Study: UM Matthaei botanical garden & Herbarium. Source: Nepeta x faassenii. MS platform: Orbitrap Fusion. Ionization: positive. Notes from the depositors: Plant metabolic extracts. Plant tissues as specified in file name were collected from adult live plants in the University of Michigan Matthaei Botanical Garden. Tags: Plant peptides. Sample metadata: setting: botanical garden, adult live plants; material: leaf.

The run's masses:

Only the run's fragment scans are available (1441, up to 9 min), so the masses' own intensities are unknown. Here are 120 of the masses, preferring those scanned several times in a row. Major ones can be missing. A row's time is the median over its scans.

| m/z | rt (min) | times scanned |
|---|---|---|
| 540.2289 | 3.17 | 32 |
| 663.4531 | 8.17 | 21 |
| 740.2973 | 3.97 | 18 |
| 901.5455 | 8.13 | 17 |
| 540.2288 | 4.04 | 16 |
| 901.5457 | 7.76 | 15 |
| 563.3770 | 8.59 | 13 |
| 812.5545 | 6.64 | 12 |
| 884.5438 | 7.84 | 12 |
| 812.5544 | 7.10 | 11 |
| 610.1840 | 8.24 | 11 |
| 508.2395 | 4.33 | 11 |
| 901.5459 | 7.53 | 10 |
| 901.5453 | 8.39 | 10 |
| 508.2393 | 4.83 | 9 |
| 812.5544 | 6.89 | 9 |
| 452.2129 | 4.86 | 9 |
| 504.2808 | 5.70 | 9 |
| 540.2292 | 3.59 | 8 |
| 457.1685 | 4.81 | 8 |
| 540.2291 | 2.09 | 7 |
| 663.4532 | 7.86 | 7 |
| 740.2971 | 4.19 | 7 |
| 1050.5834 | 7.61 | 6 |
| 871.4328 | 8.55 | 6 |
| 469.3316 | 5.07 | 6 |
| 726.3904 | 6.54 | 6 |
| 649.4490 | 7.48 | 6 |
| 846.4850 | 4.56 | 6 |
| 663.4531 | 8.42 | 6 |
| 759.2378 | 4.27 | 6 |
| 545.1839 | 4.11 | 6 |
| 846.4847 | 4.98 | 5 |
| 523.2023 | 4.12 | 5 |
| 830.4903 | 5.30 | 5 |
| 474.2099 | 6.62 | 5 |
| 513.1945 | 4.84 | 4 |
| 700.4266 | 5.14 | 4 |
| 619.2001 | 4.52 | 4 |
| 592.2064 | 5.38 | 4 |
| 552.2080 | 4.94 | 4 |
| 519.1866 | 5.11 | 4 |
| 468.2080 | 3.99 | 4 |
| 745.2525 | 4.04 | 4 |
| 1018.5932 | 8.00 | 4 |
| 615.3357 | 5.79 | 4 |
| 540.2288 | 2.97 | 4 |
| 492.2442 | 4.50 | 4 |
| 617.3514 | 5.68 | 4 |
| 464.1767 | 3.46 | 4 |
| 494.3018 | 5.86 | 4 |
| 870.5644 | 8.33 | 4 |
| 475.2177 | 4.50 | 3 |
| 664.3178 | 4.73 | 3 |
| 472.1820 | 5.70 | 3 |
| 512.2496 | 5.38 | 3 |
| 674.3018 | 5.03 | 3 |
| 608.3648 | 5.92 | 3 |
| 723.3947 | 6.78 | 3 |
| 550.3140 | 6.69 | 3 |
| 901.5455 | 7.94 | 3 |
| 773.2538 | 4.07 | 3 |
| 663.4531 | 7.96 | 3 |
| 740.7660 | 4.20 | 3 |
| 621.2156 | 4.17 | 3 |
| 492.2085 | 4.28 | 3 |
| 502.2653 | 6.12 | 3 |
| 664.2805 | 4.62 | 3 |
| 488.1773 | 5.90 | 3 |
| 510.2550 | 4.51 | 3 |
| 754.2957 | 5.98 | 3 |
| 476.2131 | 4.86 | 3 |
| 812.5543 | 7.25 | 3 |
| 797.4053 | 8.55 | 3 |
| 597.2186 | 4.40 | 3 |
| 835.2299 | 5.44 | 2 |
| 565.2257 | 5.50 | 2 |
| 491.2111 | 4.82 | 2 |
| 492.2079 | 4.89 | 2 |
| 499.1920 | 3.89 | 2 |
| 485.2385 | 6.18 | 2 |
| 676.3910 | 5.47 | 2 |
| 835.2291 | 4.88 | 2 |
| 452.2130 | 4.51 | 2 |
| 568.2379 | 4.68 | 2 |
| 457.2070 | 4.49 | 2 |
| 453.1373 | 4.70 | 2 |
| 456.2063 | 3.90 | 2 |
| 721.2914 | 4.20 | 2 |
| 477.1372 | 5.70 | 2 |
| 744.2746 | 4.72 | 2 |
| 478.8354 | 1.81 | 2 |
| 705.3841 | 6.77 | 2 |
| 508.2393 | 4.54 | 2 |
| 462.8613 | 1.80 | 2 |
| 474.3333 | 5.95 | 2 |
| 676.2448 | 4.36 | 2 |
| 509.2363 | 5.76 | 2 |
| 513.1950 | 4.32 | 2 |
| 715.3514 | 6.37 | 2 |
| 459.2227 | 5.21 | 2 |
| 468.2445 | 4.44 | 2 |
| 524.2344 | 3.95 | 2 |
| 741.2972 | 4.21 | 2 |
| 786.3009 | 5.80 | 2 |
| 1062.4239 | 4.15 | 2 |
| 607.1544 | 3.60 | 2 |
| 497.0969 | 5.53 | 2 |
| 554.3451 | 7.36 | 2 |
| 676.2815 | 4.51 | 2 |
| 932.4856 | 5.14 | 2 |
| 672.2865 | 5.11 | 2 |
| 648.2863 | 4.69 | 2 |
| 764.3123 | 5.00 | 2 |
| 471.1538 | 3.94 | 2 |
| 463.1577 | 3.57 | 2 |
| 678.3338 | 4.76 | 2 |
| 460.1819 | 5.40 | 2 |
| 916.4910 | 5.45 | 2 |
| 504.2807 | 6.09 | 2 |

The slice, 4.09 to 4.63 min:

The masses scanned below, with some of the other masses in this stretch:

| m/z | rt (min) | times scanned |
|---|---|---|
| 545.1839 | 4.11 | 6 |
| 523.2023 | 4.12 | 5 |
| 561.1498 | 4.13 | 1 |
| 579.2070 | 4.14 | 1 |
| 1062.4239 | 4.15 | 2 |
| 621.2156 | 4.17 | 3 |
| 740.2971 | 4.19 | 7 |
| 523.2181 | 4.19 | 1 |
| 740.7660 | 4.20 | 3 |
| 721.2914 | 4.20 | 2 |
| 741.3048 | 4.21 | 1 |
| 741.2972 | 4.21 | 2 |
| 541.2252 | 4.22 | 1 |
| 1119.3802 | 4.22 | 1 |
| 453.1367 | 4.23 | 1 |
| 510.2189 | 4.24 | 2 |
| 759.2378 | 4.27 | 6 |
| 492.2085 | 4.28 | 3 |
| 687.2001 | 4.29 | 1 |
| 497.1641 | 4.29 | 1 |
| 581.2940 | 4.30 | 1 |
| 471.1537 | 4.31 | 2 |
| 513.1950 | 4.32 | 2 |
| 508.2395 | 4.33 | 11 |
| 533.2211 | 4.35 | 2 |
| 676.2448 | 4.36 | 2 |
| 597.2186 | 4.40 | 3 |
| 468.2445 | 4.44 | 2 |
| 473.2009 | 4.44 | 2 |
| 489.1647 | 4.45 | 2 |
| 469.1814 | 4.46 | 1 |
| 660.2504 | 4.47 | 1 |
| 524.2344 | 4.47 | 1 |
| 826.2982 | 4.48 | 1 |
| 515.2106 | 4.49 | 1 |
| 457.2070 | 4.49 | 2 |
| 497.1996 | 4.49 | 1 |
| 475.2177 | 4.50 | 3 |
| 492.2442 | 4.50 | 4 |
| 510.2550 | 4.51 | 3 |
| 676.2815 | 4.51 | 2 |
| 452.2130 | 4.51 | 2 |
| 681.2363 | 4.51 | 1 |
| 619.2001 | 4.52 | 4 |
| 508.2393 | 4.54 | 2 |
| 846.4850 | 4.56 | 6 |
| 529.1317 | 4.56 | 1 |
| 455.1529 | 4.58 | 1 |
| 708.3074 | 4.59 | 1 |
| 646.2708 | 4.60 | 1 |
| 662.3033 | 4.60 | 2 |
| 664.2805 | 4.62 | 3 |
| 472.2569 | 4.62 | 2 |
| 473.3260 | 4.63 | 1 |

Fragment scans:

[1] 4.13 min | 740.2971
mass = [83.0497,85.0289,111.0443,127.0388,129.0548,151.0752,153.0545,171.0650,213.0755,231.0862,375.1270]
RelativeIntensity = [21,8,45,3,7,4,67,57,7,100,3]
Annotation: Ion C31H50NO19+, likely [M+NH4]+ of C31H46O19; structure open. A better scan would help confirm this. Confidence 0.89.
Annotated peaks: 83.0497 C5H7O+ | 85.0289 C4H5O2+ | 111.0443 C6H7O2+ | 129.0548 C6H9O3+ | 151.0752 C9H11O2+ | 153.0545 C8H9O3+ | 171.0650 C8H11O4+ | 213.0755 C10H13O5+ | 231.0862 C10H15O6+

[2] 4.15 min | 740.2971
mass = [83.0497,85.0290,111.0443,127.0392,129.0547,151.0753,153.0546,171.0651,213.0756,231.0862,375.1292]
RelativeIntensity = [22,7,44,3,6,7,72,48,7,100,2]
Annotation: Ion C31H50NO19+, likely [M+NH4]+ of C31H46O19; structure open. A better scan would help confirm this. Confidence 0.89.
Annotated peaks: 83.0497 C5H7O+ | 85.0290 C4H5O2+ | 111.0443 C6H7O2+ | 129.0547 C6H9O3+ | 151.0753 C9H11O2+ | 153.0546 C8H9O3+ | 171.0651 C8H11O4+ | 213.0756 C10H13O5+ | 231.0862 C10H15O6+

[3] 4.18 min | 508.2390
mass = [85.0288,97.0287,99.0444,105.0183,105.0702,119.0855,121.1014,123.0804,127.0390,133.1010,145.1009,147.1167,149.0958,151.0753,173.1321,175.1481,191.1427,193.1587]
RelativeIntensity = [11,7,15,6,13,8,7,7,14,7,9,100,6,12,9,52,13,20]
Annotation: Ion C22H38NO12+, likely [M+NH4]+ of C22H34O12; structure open. Confidence 0.98.
Annotated peaks: 85.0288 C4H5O2+ | 97.0287 C5H5O2+ | 99.0444 C5H7O2+ | 105.0183 C3H5O4+ | 105.0702 C8H9+ | 119.0855 C9H11+ | 121.1014 C9H13+ | 123.0804 C8H11O+ | 127.0390 C6H7O3+ | 133.1010 C10H13+ | 145.1009 C11H13+ | 147.1167 C11H15+ | 149.0958 C10H13O+ | 151.0753 C9H11O2+ | 173.1321 C13H17+ | 175.1481 C13H19+ | 191.1427 C13H19O+ | 193.1587 C13H21O+

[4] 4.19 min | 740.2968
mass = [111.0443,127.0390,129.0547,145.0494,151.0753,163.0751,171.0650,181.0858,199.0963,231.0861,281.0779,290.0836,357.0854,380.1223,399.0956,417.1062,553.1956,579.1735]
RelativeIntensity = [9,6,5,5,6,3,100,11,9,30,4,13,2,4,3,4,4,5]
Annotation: Ion C31H50NO19+, likely [M+NH4]+ of C31H46O19; structure open. Confidence 0.89.
Annotated peaks: 111.0443 C6H7O2+ | 127.0390 C6H7O3+ | 129.0547 C6H9O3+ | 145.0494 C6H9O4+ | 151.0753 C9H11O2+ | 171.0650 C8H11O4+ | 181.0858 C10H13O3+ | 199.0963 C10H15O4+ | 231.0861 C10H15O6+

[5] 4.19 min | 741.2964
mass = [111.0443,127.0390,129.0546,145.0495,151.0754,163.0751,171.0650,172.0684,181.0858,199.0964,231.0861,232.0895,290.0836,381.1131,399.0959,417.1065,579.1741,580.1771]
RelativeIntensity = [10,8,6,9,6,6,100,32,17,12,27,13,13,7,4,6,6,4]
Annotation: Ion formula probably C31H50NO19+. The selected precursor is its M+1 isotope peak. Confidence 0.69.

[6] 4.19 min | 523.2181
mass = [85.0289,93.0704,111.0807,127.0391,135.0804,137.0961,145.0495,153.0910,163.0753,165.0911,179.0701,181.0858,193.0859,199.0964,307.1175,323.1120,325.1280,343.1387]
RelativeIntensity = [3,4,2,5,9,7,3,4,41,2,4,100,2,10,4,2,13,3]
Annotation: The ion is C26H35O11+. Confidence 0.99.
Annotated peaks: 127.0391 C6H7O3+ | 135.0804 C9H11O+ | 137.0961 C9H13O+ | 153.0910 C9H13O2+ | 163.0753 C10H11O2+ | 181.0858 C10H13O3+ | 199.0964 C10H15O4+ | 325.1280 C16H21O7+

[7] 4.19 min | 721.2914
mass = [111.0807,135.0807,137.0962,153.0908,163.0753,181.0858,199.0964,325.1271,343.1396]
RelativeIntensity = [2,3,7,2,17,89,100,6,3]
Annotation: The ion is C32H49O18+. Confidence 0.97.
Annotated peaks: 137.0962 C9H13O+ | 163.0753 C10H11O2+ | 181.0858 C10H13O3+ | 199.0964 C10H15O4+ | 325.1271 C16H21O7+

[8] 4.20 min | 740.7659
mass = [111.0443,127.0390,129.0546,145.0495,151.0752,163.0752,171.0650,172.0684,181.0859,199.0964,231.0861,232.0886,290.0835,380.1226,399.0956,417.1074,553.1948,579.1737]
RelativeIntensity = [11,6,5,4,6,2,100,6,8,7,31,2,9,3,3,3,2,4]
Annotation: Small ions: 127.0390 C6H7O3+, 111.0443 C6H7O2+.

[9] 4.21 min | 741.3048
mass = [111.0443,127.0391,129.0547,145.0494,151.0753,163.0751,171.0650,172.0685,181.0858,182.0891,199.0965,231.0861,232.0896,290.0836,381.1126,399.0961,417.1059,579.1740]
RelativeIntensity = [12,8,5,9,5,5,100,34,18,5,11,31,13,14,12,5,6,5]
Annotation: Small ions: 127.0391 C6H7O3+, 111.0443 C6H7O2+.

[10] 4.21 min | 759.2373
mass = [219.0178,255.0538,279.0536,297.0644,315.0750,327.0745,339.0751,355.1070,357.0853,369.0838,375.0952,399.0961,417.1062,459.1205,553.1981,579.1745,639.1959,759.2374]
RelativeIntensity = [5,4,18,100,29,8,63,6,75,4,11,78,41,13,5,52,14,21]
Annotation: Ion formula probably C33H43O20+. A better scan would help confirm this.

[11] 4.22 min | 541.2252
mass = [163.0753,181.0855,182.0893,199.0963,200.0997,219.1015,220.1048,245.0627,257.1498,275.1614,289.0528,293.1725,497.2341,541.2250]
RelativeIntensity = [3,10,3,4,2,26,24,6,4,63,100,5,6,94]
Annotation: The ion is C24H38NaO12+. Confidence 0.91.
Annotated peaks: 181.0855 C10H13O3+ | 219.1015 C13H15O3+ | 245.0627 C8H14NaO7+ | 275.1614 C15H24NaO3+ | 289.0528 C9H14NaO9+ | 293.1725 C15H26NaO4+ | 497.2341 C23H38NaO10+ | 541.2250 C24H38NaO12+ precursor

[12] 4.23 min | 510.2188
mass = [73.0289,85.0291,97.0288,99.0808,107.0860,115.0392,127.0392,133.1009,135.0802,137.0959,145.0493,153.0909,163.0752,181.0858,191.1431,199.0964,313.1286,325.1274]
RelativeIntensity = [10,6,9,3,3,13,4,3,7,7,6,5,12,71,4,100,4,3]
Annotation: Ion C21H36NO13+, likely [M+NH4]+ of C21H32O13; structure open. Confidence 0.91.
Annotated peaks: 73.0289 C3H5O2+ | 85.0291 C4H5O2+ | 97.0288 C5H5O2+ | 115.0392 C5H7O3+ | 127.0392 C6H7O3+ | 135.0802 C9H11O+ | 137.0959 C9H13O+ | 145.0493 C6H9O4+ | 153.0909 C9H13O2+ | 163.0752 C10H11O2+ | 181.0858 C10H13O3+ | 191.1431 C13H19O+ | 199.0964 C10H15O4+

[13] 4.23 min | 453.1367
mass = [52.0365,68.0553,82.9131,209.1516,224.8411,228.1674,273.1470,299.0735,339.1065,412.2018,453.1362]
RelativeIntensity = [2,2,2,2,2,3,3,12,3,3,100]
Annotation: The ion is C19H26NaO11+. Confidence 0.90.
Annotated peaks: 209.1516 C11H22NaO2+ | 273.1470 C15H22NaO3+ | 299.0735 C11H16NaO8+ | 453.1362 C19H26NaO11+ precursor

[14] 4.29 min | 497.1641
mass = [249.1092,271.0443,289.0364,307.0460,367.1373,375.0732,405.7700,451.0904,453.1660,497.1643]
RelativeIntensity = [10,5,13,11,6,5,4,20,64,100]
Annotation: Ion formula probably C23H29O12+. A better scan would help confirm this.

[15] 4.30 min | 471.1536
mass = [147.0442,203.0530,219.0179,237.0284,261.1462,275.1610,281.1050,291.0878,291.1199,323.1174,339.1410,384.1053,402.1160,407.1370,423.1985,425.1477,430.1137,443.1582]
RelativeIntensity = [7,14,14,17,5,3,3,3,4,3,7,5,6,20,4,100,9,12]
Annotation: Losses from the precursor: CO to 443.1582, CH2O2 to 425.1477, CH2O2 + H2O to 407.1370.

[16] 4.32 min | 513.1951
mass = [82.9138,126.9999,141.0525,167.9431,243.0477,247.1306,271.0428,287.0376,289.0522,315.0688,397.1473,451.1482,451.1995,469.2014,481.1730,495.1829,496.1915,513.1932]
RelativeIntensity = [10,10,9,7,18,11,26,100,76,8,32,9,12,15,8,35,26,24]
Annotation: Appears at about the same time as scan 3, and together they fit one molecule, C22H34O12, as [M+NH4]+ there and [M+Na]+ here. So this ion is probably C22H34NaO12+.
Annotated peaks: 126.9999 C3H4NaO4+ | 141.0525 C5H10NaO3+ | 243.0477 C8H12NaO7+ | 247.1306 C13H20NaO3+ | 271.0428 C9H12NaO8+ | 287.0376 C9H12NaO9+ | 289.0522 C9H14NaO9+ | 315.0688 C11H16NaO9+ | 397.1473 C17H26NaO9+ | 495.1829 C22H32NaO11+ | 496.1915 C22H33NaO11+• | 513.1932 C22H34NaO12+ precursor

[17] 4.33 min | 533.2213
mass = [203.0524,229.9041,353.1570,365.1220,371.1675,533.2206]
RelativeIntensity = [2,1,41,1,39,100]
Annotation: The ion is C22H38NaO13+. Confidence 0.90.
Annotated peaks: 353.1570 C16H26NaO7+ | 371.1675 C16H28NaO8+ | 533.2206 C22H38NaO13+ precursor

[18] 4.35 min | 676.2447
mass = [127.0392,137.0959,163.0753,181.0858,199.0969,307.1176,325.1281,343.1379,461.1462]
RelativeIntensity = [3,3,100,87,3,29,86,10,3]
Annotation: Ion C29H42NO17+, likely [M+NH4]+ of C29H38O17; structure open. Confidence 0.92.
Annotated peaks: 163.0753 C10H11O2+ | 181.0858 C10H13O3+ | 307.1176 C16H19O6+ | 325.1281 C16H21O7+ | 343.1379 C16H23O8+

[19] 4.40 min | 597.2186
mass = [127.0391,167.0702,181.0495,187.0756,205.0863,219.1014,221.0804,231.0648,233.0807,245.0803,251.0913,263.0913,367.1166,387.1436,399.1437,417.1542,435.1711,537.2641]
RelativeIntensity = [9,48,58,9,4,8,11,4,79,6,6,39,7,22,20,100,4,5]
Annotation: Tentatively COc1cc(C(=O)C2COC(c3cc(OC)c(OC4OC(CO)C(O)C(O)C4O)c(OC)c3)C2CO)cc(OC)c1O or a related isomer (C28H36O14, [M+H]+). Confidence 0.52.
Annotated peaks: 127.0391 C6H7O3+ | 167.0702 C9H11O3+ | 181.0495 C9H9O4+ | 187.0756 C12H11O2+ | 205.0863 C12H13O3+ | 219.1014 C13H15O3+ | 221.0804 C12H13O4+ | 233.0807 C13H13O4+ | 245.0803 C14H13O4+ | 251.0913 C13H15O5+ | 263.0913 C14H15O5+ | 387.1436 C21H23O7+ | 399.1437 C22H23O7+ | 417.1542 C22H25O8+

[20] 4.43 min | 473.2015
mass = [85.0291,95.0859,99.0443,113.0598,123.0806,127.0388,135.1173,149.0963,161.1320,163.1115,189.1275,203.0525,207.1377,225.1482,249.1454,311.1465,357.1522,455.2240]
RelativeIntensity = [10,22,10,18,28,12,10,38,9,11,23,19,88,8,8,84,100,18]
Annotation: Ion C22H33O11+, likely [M+H]+ of C22H32O11; structure open. A better scan would help confirm this. Confidence 0.84.
Annotated peaks: 85.0291 C4H5O2+ | 95.0859 C7H11+ | 99.0443 C5H7O2+ | 113.0598 C6H9O2+ | 123.0806 C8H11O+ | 127.0388 C6H7O3+ | 135.1173 C10H15+ | 149.0963 C10H13O+ | 161.1320 C12H17+ | 163.1115 C11H15O+ | 189.1275 C13H17O+ | 207.1377 C13H19O2+ | 225.1482 C13H21O3+

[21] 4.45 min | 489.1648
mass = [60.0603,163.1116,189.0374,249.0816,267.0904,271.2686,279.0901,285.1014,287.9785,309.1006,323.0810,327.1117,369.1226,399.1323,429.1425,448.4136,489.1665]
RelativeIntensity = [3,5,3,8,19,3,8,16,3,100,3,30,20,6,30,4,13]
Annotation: Tentative formulas, best first: C23H31NaO8P+ 0.28. Losses from the precursor: C2H4O2 to 429.1425, C6H10O5 to 327.1117, C6H12O6 to 309.1006.

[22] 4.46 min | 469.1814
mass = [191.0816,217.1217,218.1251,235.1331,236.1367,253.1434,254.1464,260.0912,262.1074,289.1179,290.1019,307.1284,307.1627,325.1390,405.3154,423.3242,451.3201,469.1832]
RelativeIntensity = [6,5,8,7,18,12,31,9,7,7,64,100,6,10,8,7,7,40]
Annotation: Ion formula probably C21H29N2O10+. A better scan would help confirm this. Confidence 0.81.
Annotated peaks: 191.0816 C10H11N2O2+ | 217.1217 C14H17O2+ | 235.1331 C14H19O3+ | 253.1434 C14H21O4+ | 260.0912 C14H14NO4+ | 262.1074 C14H16NO4+ | 289.1179 C15H17N2O4+ | 290.1019 C15H16NO5+ | 307.1284 C15H19N2O5+ | 325.1390 C15H21N2O6+ | 469.1832 C21H29N2O10+ precursor

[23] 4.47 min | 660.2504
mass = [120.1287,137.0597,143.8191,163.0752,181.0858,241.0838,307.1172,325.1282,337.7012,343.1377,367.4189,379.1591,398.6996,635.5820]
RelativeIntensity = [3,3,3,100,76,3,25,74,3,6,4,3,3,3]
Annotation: Ion formula probably C29H42NO16+. Confidence 0.73.
Annotated peaks: 163.0752 C10H11O2+ | 181.0858 C10H13O3+ | 307.1172 C16H19O6+ | 325.1282 C16H21O7+ | 343.1377 C16H23O8+

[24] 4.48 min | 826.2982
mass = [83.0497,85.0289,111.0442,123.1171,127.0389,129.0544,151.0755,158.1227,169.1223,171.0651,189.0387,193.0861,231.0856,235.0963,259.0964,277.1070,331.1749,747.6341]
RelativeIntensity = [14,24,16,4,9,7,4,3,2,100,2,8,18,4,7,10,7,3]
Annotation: Small ions: 111.0442 C6H7O2+, 85.0289 C4H5O2+, 83.0497 C5H7O+.

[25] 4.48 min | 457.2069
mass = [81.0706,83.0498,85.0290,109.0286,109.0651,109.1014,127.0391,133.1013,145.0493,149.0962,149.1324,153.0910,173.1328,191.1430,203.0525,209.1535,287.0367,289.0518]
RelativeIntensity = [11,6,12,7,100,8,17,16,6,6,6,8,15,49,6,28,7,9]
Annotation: Ion C22H33O10+, likely [M+H]+ of C22H32O10; structure open. Confidence 0.89.
Chance of each structure for C22H32O10 [M+H]+: CC1=CC(=O)CC(C)(C)C1C=CC(C)OC1OC(COC(=O)CC(=O)O)C(O)C(O)C1O (in silico): 8% | CC(=O)C=CC1=C(C)CC(OC2OC(COC(=O)CC(=O)O)C(O)C(O)C2O)CC1(C)C (in silico): 4% | none of these: 88%
Annotated peaks: 81.0706 C6H9+ | 83.0498 C5H7O+ | 85.0290 C4H5O2+ | 109.0286 C6H5O2+ | 109.0651 C7H9O+ | 109.1014 C8H13+ | 127.0391 C6H7O3+ | 133.1013 C10H13+ | 145.0493 C6H9O4+ | 149.0962 C10H13O+ | 149.1324 C11H17+ | 153.0910 C9H13O2+ | 173.1328 C13H17+ | 191.1430 C13H19O+ | 209.1535 C13H21O2+

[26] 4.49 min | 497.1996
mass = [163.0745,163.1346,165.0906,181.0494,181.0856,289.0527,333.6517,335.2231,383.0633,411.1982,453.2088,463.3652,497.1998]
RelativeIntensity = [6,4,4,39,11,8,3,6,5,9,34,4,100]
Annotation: Ion C22H34NaO11+, likely [M+Na]+ of C22H34O11; structure open. A better scan would help confirm this. Confidence 0.87.
Annotated peaks: 163.0745 C10H11O2+ | 165.0906 C10H13O2+ | 181.0494 C9H9O4+ | 181.0856 C10H13O3+ | 289.0527 C9H14NaO9+ | 335.2231 C20H31O4+ | 411.1982 C19H32NaO8+ | 453.2088 C21H34NaO9+ | 497.1998 C22H34NaO11+ precursor

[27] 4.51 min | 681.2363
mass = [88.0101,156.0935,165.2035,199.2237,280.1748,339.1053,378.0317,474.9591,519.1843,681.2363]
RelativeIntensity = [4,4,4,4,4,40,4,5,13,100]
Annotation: Ion formula probably C32H41O16+. A better scan would help confirm this.

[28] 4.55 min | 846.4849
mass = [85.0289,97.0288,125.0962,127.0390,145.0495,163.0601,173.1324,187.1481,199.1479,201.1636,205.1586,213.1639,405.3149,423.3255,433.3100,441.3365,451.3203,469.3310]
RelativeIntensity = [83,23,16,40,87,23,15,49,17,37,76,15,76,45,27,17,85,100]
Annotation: Ion C42H72NO16+, likely [M+NH4]+ of C42H68O16; structure open. Confidence 1.00.
Annotated peaks: 85.0289 C4H5O2+ | 97.0288 C5H5O2+ | 125.0962 C8H13O+ | 127.0390 C6H7O3+ | 145.0495 C6H9O4+ | 163.0601 C6H11O5+ | 173.1324 C13H17+ | 187.1481 C14H19+ | 199.1479 C15H19+ | 201.1636 C15H21+ | 205.1586 C14H21O+ | 213.1639 C16H21+ | 405.3149 C29H41O+ | 423.3255 C29H43O2+ | 433.3100 C30H41O2+ | 441.3365 C29H45O3+ | 451.3203 C30H43O3+ | 469.3310 C30H45O4+

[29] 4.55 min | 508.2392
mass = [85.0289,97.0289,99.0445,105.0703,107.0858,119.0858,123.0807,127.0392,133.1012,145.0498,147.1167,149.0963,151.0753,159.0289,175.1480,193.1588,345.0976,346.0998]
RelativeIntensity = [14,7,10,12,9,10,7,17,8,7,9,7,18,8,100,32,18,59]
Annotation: The ion is C22H38NO12+. Confidence 0.99.
Annotated peaks: 85.0289 C4H5O2+ | 97.0289 C5H5O2+ | 99.0445 C5H7O2+ | 105.0703 C8H9+ | 107.0858 C8H11+ | 119.0858 C9H11+ | 123.0807 C8H11O+ | 127.0392 C6H7O3+ | 133.1012 C10H13+ | 145.0498 C6H9O4+ | 147.1167 C11H15+ | 149.0963 C10H13O+ | 151.0753 C9H11O2+ | 159.0289 C6H7O5+ | 175.1480 C13H19+ | 193.1588 C13H21O+ | 346.0998 C10H20NO12+

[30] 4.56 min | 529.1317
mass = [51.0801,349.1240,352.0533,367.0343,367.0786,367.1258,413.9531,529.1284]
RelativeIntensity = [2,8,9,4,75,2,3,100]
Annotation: Tentative formulas, best first: C21H25N2O14+ 0.16. Losses from the precursor: C6H10O5 to 367.0786.

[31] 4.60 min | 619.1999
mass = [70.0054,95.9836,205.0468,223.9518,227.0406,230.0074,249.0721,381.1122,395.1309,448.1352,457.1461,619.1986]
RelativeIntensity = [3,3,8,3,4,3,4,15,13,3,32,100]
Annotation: Ion C28H36NaO14+, likely [M+Na]+ of C28H36O14; structure open. Confidence 0.98.
Chance of each structure for C28H36O14 [M+Na]+: COc1cc(C=CC=O)cc(OC)c1OC(CO)C(O)c1cc(OC)c(OC2OC(CO)C(O)C(O)C2O)c(OC)c1 (in silico): 11% | none of these: 89%
Annotated peaks: 205.0468 C9H10NaO4+ | 227.0406 C6H11O9+ | 395.1309 C17H24NaO9+ | 457.1461 C22H26NaO9+ | 619.1986 C28H36NaO14+ precursor

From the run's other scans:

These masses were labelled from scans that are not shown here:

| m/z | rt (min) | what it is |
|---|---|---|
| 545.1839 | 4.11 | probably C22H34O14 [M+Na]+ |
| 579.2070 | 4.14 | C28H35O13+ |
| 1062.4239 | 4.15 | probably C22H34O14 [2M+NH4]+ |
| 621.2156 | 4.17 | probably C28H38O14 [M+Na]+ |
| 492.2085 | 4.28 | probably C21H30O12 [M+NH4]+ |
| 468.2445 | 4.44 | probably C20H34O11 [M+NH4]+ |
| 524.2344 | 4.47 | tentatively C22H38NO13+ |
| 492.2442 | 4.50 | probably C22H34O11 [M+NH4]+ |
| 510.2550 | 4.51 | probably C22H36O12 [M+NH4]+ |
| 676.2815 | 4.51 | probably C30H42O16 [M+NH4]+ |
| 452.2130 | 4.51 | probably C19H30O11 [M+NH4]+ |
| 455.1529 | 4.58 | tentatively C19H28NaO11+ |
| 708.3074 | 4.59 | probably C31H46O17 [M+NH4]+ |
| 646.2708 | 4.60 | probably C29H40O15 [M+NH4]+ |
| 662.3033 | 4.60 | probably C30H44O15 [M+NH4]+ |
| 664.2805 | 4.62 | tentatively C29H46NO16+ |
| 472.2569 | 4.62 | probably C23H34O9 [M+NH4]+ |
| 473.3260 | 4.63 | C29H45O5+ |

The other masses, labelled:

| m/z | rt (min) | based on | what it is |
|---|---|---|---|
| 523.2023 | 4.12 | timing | probably [M+H]+ of the molecule that gives 545.1839 (C22H34O14) |
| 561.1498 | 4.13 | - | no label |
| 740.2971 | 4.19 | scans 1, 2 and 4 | probably C31H46O19 [M+NH4]+ |
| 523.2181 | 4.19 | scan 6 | C26H35O11+ |
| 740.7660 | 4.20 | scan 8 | no label |
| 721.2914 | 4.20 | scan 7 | C32H49O18+ |
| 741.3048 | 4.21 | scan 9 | no label |
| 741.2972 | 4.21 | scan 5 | perhaps an isotope peak of C31H50NO19+ |
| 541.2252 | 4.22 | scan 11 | C24H38NaO12+ |
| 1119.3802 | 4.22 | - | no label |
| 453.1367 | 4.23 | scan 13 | C19H26NaO11+ |
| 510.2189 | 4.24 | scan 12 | probably C21H32O13 [M+NH4]+ |
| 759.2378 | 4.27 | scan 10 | tentatively C33H43O20+ |
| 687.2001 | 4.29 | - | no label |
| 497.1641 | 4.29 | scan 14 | tentatively C23H29O12+ |
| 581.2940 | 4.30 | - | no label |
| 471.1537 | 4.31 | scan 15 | no label |
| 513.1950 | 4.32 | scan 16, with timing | probably [M+Na]+ of the molecule that gives 508.2395 (C22H34O12) |
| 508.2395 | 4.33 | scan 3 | probably C22H34O12 [M+NH4]+ |
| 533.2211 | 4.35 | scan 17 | C22H38NaO13+ |
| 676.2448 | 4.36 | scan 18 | probably C29H38O17 [M+NH4]+ |
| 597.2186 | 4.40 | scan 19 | tentatively COc1cc(C(=O)C2COC(c3cc(OC)c(OC4OC(CO)C(O)C(O)C4O)c(OC)c3)C2CO)cc(OC)c1O or an isomer, C28H36O14 [M+H]+ |
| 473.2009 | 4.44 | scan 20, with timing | probably C22H32O11 [M+H]+, though it may just be [M+Na]+ of the molecule that gives 468.2445 (C20H34O11) |
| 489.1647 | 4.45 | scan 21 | no label |
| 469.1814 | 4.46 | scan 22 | tentatively C21H29N2O10+ |
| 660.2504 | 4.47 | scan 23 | tentatively C29H42NO16+ |
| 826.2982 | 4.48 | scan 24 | no label |
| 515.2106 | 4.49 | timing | probably [M+Na]+ of the molecule that gives 510.2550 (C22H36O12) |
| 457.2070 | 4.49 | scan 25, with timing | probably [M+H-2H2O]+ of the molecule that gives 510.2550 (C22H36O12) |
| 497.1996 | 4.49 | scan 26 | probably C22H34O11 [M+Na]+ |
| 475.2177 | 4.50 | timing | probably [M+H-H2O]+ of the molecule that gives 510.2550 (C22H36O12) |
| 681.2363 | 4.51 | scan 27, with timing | tentatively C32H41O16+, though it may just be [M+Na]+ of the molecule that gives 676.2815 (C30H42O16) |
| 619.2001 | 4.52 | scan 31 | probably C28H36O14 [M+Na]+ |
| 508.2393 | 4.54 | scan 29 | C22H38NO12+ |
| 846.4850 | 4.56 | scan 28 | probably C42H68O16 [M+NH4]+ |
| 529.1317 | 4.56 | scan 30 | no label |

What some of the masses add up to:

- At 4.11 min, 2 masses probably come from one molecule, C22H34O14: 545.1839 [M+Na]+ and 523.2023 [M+H]+.
- At 4.33 min, 2 masses probably come from one molecule, C22H34O12: 508.2395 [M+NH4]+ and 513.1950 [M+Na]+.
- At 4.51 min, 4 masses probably come from one molecule, C22H36O12: 510.2550 [M+NH4]+, 515.2106 [M+Na]+, 475.2177 [M+H-H2O]+ and 457.2070 [M+H-2H2O]+.